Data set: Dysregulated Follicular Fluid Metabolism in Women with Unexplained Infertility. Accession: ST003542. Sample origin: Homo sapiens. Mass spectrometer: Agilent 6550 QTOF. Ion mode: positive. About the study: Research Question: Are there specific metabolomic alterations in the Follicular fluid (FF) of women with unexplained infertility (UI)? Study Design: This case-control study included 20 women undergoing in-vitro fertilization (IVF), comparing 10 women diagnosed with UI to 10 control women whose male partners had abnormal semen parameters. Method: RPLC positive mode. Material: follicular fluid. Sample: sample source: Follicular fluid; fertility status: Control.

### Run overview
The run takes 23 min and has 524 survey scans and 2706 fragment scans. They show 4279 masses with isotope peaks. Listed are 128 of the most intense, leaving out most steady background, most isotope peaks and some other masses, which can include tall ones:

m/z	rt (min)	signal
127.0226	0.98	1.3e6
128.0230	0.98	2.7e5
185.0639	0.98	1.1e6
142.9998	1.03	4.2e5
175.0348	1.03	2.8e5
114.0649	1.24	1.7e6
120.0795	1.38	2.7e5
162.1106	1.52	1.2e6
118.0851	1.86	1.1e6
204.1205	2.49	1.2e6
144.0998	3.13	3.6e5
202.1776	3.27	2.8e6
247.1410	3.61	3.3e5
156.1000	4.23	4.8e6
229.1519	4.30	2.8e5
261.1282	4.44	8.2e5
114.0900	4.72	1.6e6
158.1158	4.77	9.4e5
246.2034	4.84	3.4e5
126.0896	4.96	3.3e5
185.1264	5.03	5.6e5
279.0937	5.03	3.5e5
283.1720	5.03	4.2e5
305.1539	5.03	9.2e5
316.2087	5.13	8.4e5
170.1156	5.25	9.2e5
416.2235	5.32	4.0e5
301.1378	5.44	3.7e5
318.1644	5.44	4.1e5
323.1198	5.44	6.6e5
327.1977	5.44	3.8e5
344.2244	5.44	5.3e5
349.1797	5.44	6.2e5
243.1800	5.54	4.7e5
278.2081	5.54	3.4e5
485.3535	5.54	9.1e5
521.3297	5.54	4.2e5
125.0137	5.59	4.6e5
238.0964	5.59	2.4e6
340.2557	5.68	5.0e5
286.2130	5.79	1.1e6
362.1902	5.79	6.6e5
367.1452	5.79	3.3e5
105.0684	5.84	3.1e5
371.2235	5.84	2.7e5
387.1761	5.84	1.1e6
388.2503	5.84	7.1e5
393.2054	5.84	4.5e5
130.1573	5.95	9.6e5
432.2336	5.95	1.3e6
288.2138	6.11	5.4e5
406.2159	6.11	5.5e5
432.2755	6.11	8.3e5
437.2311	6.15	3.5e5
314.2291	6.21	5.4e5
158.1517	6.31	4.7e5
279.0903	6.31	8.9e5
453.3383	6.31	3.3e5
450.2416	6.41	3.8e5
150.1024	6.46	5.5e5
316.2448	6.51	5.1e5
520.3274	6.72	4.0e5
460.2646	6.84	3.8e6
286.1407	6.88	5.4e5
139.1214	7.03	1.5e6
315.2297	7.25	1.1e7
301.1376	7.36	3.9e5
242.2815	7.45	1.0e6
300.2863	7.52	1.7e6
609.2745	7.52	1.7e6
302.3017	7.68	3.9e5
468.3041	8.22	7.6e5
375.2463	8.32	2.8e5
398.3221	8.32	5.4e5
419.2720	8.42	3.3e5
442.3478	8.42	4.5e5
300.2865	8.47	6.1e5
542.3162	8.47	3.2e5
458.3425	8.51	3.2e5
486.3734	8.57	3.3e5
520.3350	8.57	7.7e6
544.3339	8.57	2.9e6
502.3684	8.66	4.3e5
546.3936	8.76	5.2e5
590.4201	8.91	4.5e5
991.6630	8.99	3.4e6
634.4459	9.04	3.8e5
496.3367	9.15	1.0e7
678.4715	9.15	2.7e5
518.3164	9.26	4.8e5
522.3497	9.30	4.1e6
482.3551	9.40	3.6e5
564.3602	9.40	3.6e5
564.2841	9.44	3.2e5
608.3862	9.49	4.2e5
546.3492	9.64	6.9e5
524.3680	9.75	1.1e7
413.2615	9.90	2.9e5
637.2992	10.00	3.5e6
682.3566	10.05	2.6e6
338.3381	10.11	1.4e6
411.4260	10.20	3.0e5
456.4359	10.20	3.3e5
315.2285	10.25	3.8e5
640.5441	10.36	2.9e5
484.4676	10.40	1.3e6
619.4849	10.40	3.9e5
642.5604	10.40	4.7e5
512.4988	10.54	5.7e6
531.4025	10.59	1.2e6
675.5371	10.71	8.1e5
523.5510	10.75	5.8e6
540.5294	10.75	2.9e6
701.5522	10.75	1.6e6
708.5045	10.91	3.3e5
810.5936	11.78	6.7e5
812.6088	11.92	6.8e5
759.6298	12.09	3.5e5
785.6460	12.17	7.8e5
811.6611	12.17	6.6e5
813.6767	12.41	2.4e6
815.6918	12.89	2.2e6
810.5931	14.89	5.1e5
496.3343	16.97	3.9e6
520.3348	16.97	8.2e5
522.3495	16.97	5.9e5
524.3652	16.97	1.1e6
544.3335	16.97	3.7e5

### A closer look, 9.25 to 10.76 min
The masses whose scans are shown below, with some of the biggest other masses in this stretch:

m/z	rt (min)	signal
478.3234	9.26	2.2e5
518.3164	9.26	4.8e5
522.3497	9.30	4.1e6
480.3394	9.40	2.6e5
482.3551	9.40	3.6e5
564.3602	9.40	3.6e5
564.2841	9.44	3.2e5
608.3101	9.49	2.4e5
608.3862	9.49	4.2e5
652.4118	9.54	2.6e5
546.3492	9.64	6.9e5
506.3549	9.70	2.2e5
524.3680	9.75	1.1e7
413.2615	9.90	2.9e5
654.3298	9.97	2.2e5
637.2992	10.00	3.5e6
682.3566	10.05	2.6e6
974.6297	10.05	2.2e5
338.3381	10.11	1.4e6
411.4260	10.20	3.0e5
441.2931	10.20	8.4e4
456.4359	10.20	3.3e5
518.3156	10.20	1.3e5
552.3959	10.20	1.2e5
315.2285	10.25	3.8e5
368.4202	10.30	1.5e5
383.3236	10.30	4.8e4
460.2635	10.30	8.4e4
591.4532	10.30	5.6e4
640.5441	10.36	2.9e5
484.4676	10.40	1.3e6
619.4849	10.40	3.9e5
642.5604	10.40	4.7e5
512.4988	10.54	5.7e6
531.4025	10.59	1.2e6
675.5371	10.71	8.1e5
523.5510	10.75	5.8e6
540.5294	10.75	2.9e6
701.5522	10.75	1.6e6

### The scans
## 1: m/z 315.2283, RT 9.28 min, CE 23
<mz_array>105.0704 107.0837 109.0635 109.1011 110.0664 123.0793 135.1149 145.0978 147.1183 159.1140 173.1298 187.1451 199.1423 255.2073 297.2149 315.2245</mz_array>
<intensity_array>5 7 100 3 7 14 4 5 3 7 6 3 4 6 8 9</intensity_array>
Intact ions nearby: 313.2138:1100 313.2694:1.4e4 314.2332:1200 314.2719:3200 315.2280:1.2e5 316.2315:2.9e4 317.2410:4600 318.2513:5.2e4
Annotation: [M+H]+ of C21H30O2; best candidate, uncertain: progesterone, CC(=O)C1CCC2C3CCC4=CC(=O)CCC4(C)C3CCC12C. (p = 0.58).
Peak formulas, by exact mass: 255.2073: C19H27+ loss of C2H4O2 | 123.0793: C8H11O+ | 109.0635: C7H9O+ | 107.0837: C8H11+
Structure candidates for C21H30O2 [M+H]+, most likely first: progesterone, CC(=O)C1CCC2C3CCC4=CC(=O)CCC4(C)C3CCC12C (0.58) | C=C1CCC(O)CC1=CC=C1CCCC2(C)C(C(C)=O)CCC12 (0.08) | CC(=O)C1CCC2C1CCC1(C)C2CCC2=CC(=O)CCC21C (0.07) | CC(C)C12CCC3C(CCC4=CC(=O)CCC43C)C1CCC2=O (0.04) | none of these (0.23)

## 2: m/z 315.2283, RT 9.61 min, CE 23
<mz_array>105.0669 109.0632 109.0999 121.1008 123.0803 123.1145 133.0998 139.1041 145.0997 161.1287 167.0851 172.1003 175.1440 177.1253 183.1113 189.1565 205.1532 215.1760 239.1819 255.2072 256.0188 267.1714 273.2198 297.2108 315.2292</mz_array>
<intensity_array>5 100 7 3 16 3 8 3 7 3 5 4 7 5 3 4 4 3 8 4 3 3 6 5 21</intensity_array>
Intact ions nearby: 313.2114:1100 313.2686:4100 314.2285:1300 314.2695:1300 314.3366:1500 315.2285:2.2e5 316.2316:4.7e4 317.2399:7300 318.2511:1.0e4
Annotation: [M+H]+ of C21H30O2; best candidate, uncertain: progesterone, CC(=O)C1CCC2C3CCC4=CC(=O)CCC4(C)C3CCC12C. (p = 0.56). Likely class: Steroids and steroid derivatives.
Peak formulas, by exact mass: 315.2292: C21H31O2+ precursor | 273.2198: C19H29O+ loss of C2H2O | 177.1253: C12H17O+ | 167.0851: C13H11+ | 145.0997: C11H13+ | 133.0998: C10H13+ | 123.0803: C8H11O+ | 109.0999: C8H13+ | 109.0632: C7H9O+
Structure candidates for C21H30O2 [M+H]+, most likely first: progesterone, CC(=O)C1CCC2C3CCC4=CC(=O)CCC4(C)C3CCC12C (0.56) | C=C1CCC(O)CC1=CC=C1CCCC2(C)C(C(C)=O)CCC12 (0.08) | CC(=O)C1CCC2C1CCC1(C)C2CCC2=CC(=O)CCC21C (0.07) | CC(C)C12CCC3C(CCC4=CC(=O)CCC43C)C1CCC2=O (0.04) | none of these (0.25)

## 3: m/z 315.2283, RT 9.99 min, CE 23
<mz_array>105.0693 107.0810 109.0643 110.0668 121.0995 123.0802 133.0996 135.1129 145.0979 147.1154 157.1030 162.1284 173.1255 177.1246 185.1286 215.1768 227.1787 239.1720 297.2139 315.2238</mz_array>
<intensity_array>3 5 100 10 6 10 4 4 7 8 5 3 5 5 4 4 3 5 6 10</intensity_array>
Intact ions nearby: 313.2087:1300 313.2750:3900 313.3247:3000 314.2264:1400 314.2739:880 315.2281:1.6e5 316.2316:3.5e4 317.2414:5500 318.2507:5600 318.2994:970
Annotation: Tentatively progesterone, CC(=O)C1CCC2C3CCC4=CC(=O)CCC4(C)C3CCC12C or a related isomer (C21H30O2, [M+H]+). (p = 0.67). Likely class: Steroids and steroid derivatives. This scan alone may not settle the call.
Peak formulas, by exact mass: 147.1154: C11H15+ | 133.0996: C10H13+ | 123.0802: C8H11O+ | 121.0995: C9H13+ | 109.0643: C7H9O+
Structure candidates for C21H30O2 [M+H]+, most likely first: progesterone, CC(=O)C1CCC2C3CCC4=CC(=O)CCC4(C)C3CCC12C (0.47) | CC(=O)C1CCC2C1CCC1(C)C2CCC2=CC(=O)CCC21C (0.14) | C=C1CCC(O)CC1=CC=C1CCCC2(C)C(C(C)=O)CCC12 (0.09) | CC(C)C12CCC3C(CCC4=CC(=O)CCC43C)C1CCC2=O (0.05) | CC(=O)C1CCC2C3CCC4=CCC(=O)CC4(C)C3CCC12C (0.03) | none of these (0.22)

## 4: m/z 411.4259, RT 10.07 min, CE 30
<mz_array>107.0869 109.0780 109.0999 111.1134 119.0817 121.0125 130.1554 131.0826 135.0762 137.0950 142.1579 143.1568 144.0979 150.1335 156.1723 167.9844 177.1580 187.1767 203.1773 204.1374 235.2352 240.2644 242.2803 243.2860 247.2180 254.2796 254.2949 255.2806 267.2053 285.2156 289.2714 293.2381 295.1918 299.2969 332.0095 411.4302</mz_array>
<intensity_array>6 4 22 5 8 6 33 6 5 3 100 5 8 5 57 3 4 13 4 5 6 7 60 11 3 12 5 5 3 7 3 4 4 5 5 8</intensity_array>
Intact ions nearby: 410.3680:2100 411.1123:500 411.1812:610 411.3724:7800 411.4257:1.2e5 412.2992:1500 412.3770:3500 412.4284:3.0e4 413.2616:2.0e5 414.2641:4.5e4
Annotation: Small ions: 142.1579 C9H20N+, 109.0999 C8H13+.

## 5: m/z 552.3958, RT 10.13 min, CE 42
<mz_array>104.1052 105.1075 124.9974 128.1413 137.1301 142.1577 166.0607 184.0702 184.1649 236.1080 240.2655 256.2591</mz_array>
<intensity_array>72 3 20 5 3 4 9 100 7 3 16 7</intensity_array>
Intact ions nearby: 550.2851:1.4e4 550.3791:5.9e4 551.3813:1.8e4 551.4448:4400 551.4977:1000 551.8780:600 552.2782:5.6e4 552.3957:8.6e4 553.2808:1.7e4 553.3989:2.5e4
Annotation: Level 3: LPC 20:0 | C28H58NO7P | [M+H]+.
Peak formulas, by exact mass: 240.2655: C16H34N+ | 166.0607: C5H13NO3P+ | 104.1052: C5H14NO+

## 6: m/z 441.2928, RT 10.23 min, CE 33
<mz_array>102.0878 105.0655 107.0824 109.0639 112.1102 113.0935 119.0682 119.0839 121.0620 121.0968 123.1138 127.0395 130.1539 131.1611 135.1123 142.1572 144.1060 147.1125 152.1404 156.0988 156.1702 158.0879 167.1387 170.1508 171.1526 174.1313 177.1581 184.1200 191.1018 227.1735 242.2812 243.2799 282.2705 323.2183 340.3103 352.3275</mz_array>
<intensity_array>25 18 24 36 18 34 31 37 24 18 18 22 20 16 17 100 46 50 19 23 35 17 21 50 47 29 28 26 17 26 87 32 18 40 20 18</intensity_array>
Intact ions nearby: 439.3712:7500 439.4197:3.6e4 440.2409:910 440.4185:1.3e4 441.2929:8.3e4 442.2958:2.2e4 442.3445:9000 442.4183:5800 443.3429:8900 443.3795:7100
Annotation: Tentative composition C23H41N2O6+.

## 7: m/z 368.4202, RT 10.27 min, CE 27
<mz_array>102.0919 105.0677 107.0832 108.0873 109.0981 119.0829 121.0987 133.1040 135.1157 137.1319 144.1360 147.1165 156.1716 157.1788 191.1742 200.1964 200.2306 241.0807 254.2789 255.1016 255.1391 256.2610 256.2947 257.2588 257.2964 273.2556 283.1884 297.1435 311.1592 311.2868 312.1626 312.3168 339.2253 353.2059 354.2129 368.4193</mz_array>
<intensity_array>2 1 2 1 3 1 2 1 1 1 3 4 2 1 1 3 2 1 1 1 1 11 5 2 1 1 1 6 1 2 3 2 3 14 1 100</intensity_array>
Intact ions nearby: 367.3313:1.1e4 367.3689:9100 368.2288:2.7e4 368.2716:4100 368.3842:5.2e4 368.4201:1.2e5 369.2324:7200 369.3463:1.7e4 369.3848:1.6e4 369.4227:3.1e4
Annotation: Small ions: 147.1165 C11H15+, 137.1319 C10H17+, 135.1157 C10H15+.

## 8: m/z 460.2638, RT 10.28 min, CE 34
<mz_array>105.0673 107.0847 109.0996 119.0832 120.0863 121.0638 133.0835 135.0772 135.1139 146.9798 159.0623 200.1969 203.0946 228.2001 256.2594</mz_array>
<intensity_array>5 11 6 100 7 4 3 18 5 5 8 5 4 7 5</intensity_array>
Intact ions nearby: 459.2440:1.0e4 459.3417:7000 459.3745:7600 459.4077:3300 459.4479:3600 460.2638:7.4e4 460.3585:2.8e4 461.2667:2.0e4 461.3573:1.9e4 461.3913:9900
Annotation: Small ions: 109.0996 C8H13+, 107.0847 C8H11+.

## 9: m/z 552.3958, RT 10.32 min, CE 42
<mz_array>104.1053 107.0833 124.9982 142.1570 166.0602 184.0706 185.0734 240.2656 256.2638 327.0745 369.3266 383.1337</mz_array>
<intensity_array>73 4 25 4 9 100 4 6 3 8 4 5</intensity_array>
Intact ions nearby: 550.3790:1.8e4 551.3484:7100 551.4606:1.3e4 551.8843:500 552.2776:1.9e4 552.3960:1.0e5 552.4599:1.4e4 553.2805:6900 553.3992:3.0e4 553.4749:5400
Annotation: Level 3: LPC 20:0 | C28H58NO7P | [M+H]+.
Peak formulas, by exact mass: 240.2656: C16H34N+ | 124.9982: C2H6O4P+ | 104.1053: C5H14NO+

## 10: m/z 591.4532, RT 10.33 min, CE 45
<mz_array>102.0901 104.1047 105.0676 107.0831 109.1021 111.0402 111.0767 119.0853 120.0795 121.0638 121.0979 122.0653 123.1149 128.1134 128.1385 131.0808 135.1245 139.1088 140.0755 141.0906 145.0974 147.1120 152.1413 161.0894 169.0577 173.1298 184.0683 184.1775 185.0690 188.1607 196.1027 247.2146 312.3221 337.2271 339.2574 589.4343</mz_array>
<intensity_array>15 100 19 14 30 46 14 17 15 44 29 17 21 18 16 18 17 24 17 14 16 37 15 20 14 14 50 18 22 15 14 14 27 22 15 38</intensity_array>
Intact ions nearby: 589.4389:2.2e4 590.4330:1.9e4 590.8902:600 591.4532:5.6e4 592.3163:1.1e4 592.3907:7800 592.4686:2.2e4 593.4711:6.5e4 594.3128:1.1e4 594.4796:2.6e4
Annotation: Small ions: 152.1413 C10H18N+, 141.0906 C8H13O2+, 123.1149 C9H15+, 120.0795 C8H10N+, 119.0853 C9H11+.

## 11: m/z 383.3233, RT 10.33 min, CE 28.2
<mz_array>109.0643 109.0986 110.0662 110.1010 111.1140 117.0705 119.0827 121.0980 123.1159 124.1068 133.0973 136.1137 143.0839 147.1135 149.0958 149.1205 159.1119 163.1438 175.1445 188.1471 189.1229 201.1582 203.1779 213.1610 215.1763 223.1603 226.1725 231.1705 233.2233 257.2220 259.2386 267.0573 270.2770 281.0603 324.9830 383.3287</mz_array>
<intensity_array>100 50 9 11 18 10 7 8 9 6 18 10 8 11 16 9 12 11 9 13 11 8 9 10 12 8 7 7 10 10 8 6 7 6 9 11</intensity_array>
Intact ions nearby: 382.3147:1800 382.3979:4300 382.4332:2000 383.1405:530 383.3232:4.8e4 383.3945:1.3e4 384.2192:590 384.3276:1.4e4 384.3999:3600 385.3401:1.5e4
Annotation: Small ions: 149.0958 C10H13O+, 143.0839 C11H11+, 123.1159 C9H15+, 109.0643 C7H9O+.

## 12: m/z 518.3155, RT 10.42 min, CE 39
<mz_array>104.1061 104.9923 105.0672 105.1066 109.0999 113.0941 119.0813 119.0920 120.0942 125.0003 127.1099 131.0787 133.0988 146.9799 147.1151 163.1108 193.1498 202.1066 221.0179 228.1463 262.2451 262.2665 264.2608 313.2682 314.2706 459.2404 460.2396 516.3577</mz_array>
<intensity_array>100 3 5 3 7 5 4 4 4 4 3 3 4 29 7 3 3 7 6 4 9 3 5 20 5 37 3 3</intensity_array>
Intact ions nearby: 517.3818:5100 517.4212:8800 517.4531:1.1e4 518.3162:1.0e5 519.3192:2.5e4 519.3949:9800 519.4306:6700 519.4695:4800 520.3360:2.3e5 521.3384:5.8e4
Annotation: Likely the lipid LPC 16:0 (C24H50NO7P, [M+Na]+). (p = 0.89).
Peak formulas, by exact mass: 202.1066: C9H16NO4+ | 147.1151: C11H15+ | 146.9799: C2H5NaO4P+ | 109.0999: C8H13+ | 104.1061: C5H14NO+

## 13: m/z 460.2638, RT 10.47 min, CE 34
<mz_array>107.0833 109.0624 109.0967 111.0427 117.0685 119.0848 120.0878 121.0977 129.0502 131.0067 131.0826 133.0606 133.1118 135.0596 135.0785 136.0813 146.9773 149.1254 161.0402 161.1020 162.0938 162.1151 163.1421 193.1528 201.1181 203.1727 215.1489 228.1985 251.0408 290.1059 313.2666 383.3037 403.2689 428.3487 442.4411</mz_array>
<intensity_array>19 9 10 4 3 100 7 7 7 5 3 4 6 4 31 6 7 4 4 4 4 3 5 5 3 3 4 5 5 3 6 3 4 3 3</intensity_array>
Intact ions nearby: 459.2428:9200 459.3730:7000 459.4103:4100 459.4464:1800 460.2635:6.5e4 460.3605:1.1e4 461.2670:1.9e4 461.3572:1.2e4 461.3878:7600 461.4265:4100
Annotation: Small ions: 163.1421 C7H19N2O2+, 119.0848 C9H11+.

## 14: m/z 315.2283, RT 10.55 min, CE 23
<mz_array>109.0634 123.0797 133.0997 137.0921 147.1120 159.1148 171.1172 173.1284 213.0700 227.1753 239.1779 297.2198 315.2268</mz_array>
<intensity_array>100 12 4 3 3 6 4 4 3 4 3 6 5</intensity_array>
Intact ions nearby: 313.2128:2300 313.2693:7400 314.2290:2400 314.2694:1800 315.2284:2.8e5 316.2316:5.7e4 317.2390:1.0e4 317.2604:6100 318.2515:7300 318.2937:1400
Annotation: [M+H]+ of C21H30O2; best candidate, uncertain: progesterone, CC(=O)C1CCC2C3CCC4=CC(=O)CCC4(C)C3CCC12C. (p = 0.58). Likely class: Steroids and steroid derivatives.
Peak formulas, by exact mass: 315.2268: C21H31O2+ precursor | 297.2198: C21H29O+ loss of H2O | 159.1148: C12H15+ | 123.0797: C8H11O+ | 109.0634: C7H9O+
Structure candidates for C21H30O2 [M+H]+, most likely first: progesterone, CC(=O)C1CCC2C3CCC4=CC(=O)CCC4(C)C3CCC12C (0.58) | C=C1CCC(O)CC1=CC=C1CCCC2(C)C(C(C)=O)CCC12 (0.08) | CC(=O)C1CCC2C1CCC1(C)C2CCC2=CC(=O)CCC21C (0.07) | CC(C)C12CCC3C(CCC4=CC(=O)CCC43C)C1CCC2=O (0.04) | none of these (0.23)

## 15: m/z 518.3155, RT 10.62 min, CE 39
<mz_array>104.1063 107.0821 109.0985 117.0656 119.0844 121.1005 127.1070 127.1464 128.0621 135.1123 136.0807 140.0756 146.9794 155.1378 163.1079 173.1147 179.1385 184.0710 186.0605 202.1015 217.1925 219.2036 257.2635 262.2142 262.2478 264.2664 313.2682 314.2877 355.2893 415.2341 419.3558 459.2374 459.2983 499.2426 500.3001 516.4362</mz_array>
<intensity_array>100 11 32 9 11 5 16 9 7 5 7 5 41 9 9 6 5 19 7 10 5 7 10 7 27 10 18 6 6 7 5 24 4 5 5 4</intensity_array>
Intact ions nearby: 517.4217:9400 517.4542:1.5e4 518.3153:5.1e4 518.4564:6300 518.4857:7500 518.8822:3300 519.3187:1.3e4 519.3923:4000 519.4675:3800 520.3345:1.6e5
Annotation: A weak lead: LPC 16:0, C24H50NO7P, [M+Na]+. (p = 0.58).
Peak formulas, by exact mass: 264.2664: C18H34N+ | 262.2478: C16H33NNa+ | 262.2142: C17H28NO+ | 217.1925: C16H25+ | 179.1385: C10H20NaO+ | 163.1079: C9H16NaO+ | 127.1464: C9H19+ | 121.1005: C9H13+ | 119.0844: C9H11+ | 104.1063: C5H14NO+

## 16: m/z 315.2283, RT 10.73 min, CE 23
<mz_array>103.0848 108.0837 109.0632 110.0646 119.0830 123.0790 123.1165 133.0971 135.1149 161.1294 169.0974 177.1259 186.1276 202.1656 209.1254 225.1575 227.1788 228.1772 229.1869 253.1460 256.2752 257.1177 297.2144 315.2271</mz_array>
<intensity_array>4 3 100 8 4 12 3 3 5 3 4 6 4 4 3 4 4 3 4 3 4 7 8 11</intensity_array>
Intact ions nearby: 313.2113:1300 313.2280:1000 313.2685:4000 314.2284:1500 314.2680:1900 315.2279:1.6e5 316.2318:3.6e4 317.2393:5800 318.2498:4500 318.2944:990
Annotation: Ion formula C21H31O2+; adduct and structure open. This scan alone may not settle the call. (p = 0.97).
Peak formulas, by exact mass: 315.2271: C21H31O2+ precursor | 177.1259: C12H17O+ | 135.1149: C10H15+ | 123.0790: C8H11O+ | 109.0632: C7H9O+

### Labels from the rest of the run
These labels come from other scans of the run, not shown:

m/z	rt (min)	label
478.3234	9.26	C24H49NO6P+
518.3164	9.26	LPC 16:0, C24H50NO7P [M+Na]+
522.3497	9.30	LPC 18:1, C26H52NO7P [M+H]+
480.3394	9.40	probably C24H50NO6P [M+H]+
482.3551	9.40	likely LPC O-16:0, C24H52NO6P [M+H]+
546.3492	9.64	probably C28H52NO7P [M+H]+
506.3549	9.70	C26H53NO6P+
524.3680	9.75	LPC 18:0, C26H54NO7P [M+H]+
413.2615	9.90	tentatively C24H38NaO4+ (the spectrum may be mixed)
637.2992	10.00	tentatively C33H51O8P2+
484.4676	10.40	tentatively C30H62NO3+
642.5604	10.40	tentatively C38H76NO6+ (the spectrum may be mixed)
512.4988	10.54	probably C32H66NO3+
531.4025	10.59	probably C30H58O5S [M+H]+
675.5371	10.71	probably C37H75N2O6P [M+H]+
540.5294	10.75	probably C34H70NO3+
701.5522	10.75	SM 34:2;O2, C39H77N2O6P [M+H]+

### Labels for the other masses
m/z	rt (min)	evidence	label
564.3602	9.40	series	likely a PEG-type polymer or detergent, in a series with steps of C2H4O
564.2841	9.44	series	likely a PEG-type polymer or detergent, in a series with steps of C2H4O
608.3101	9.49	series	likely a PEG-type polymer or detergent, in a series with steps of C2H4O
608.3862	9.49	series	likely a PEG-type polymer or detergent, in a series with steps of C2H4O
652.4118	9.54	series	likely a PEG-type polymer or detergent, in a series with steps of C2H4O
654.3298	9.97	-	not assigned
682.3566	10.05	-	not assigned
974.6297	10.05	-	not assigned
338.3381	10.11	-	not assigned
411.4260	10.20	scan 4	not assigned
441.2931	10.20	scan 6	tentatively C23H41N2O6+
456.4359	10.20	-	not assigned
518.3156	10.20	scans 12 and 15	likely LPC 16:0, C24H50NO7P [M+Na]+
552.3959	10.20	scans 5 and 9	LPC 20:0, C28H58NO7P [M+H]+
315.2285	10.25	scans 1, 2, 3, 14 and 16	tentatively progesterone, C21H30O2 [M+H]+
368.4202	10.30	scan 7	not assigned
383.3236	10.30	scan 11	not assigned
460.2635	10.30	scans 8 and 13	not assigned
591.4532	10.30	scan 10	not assigned
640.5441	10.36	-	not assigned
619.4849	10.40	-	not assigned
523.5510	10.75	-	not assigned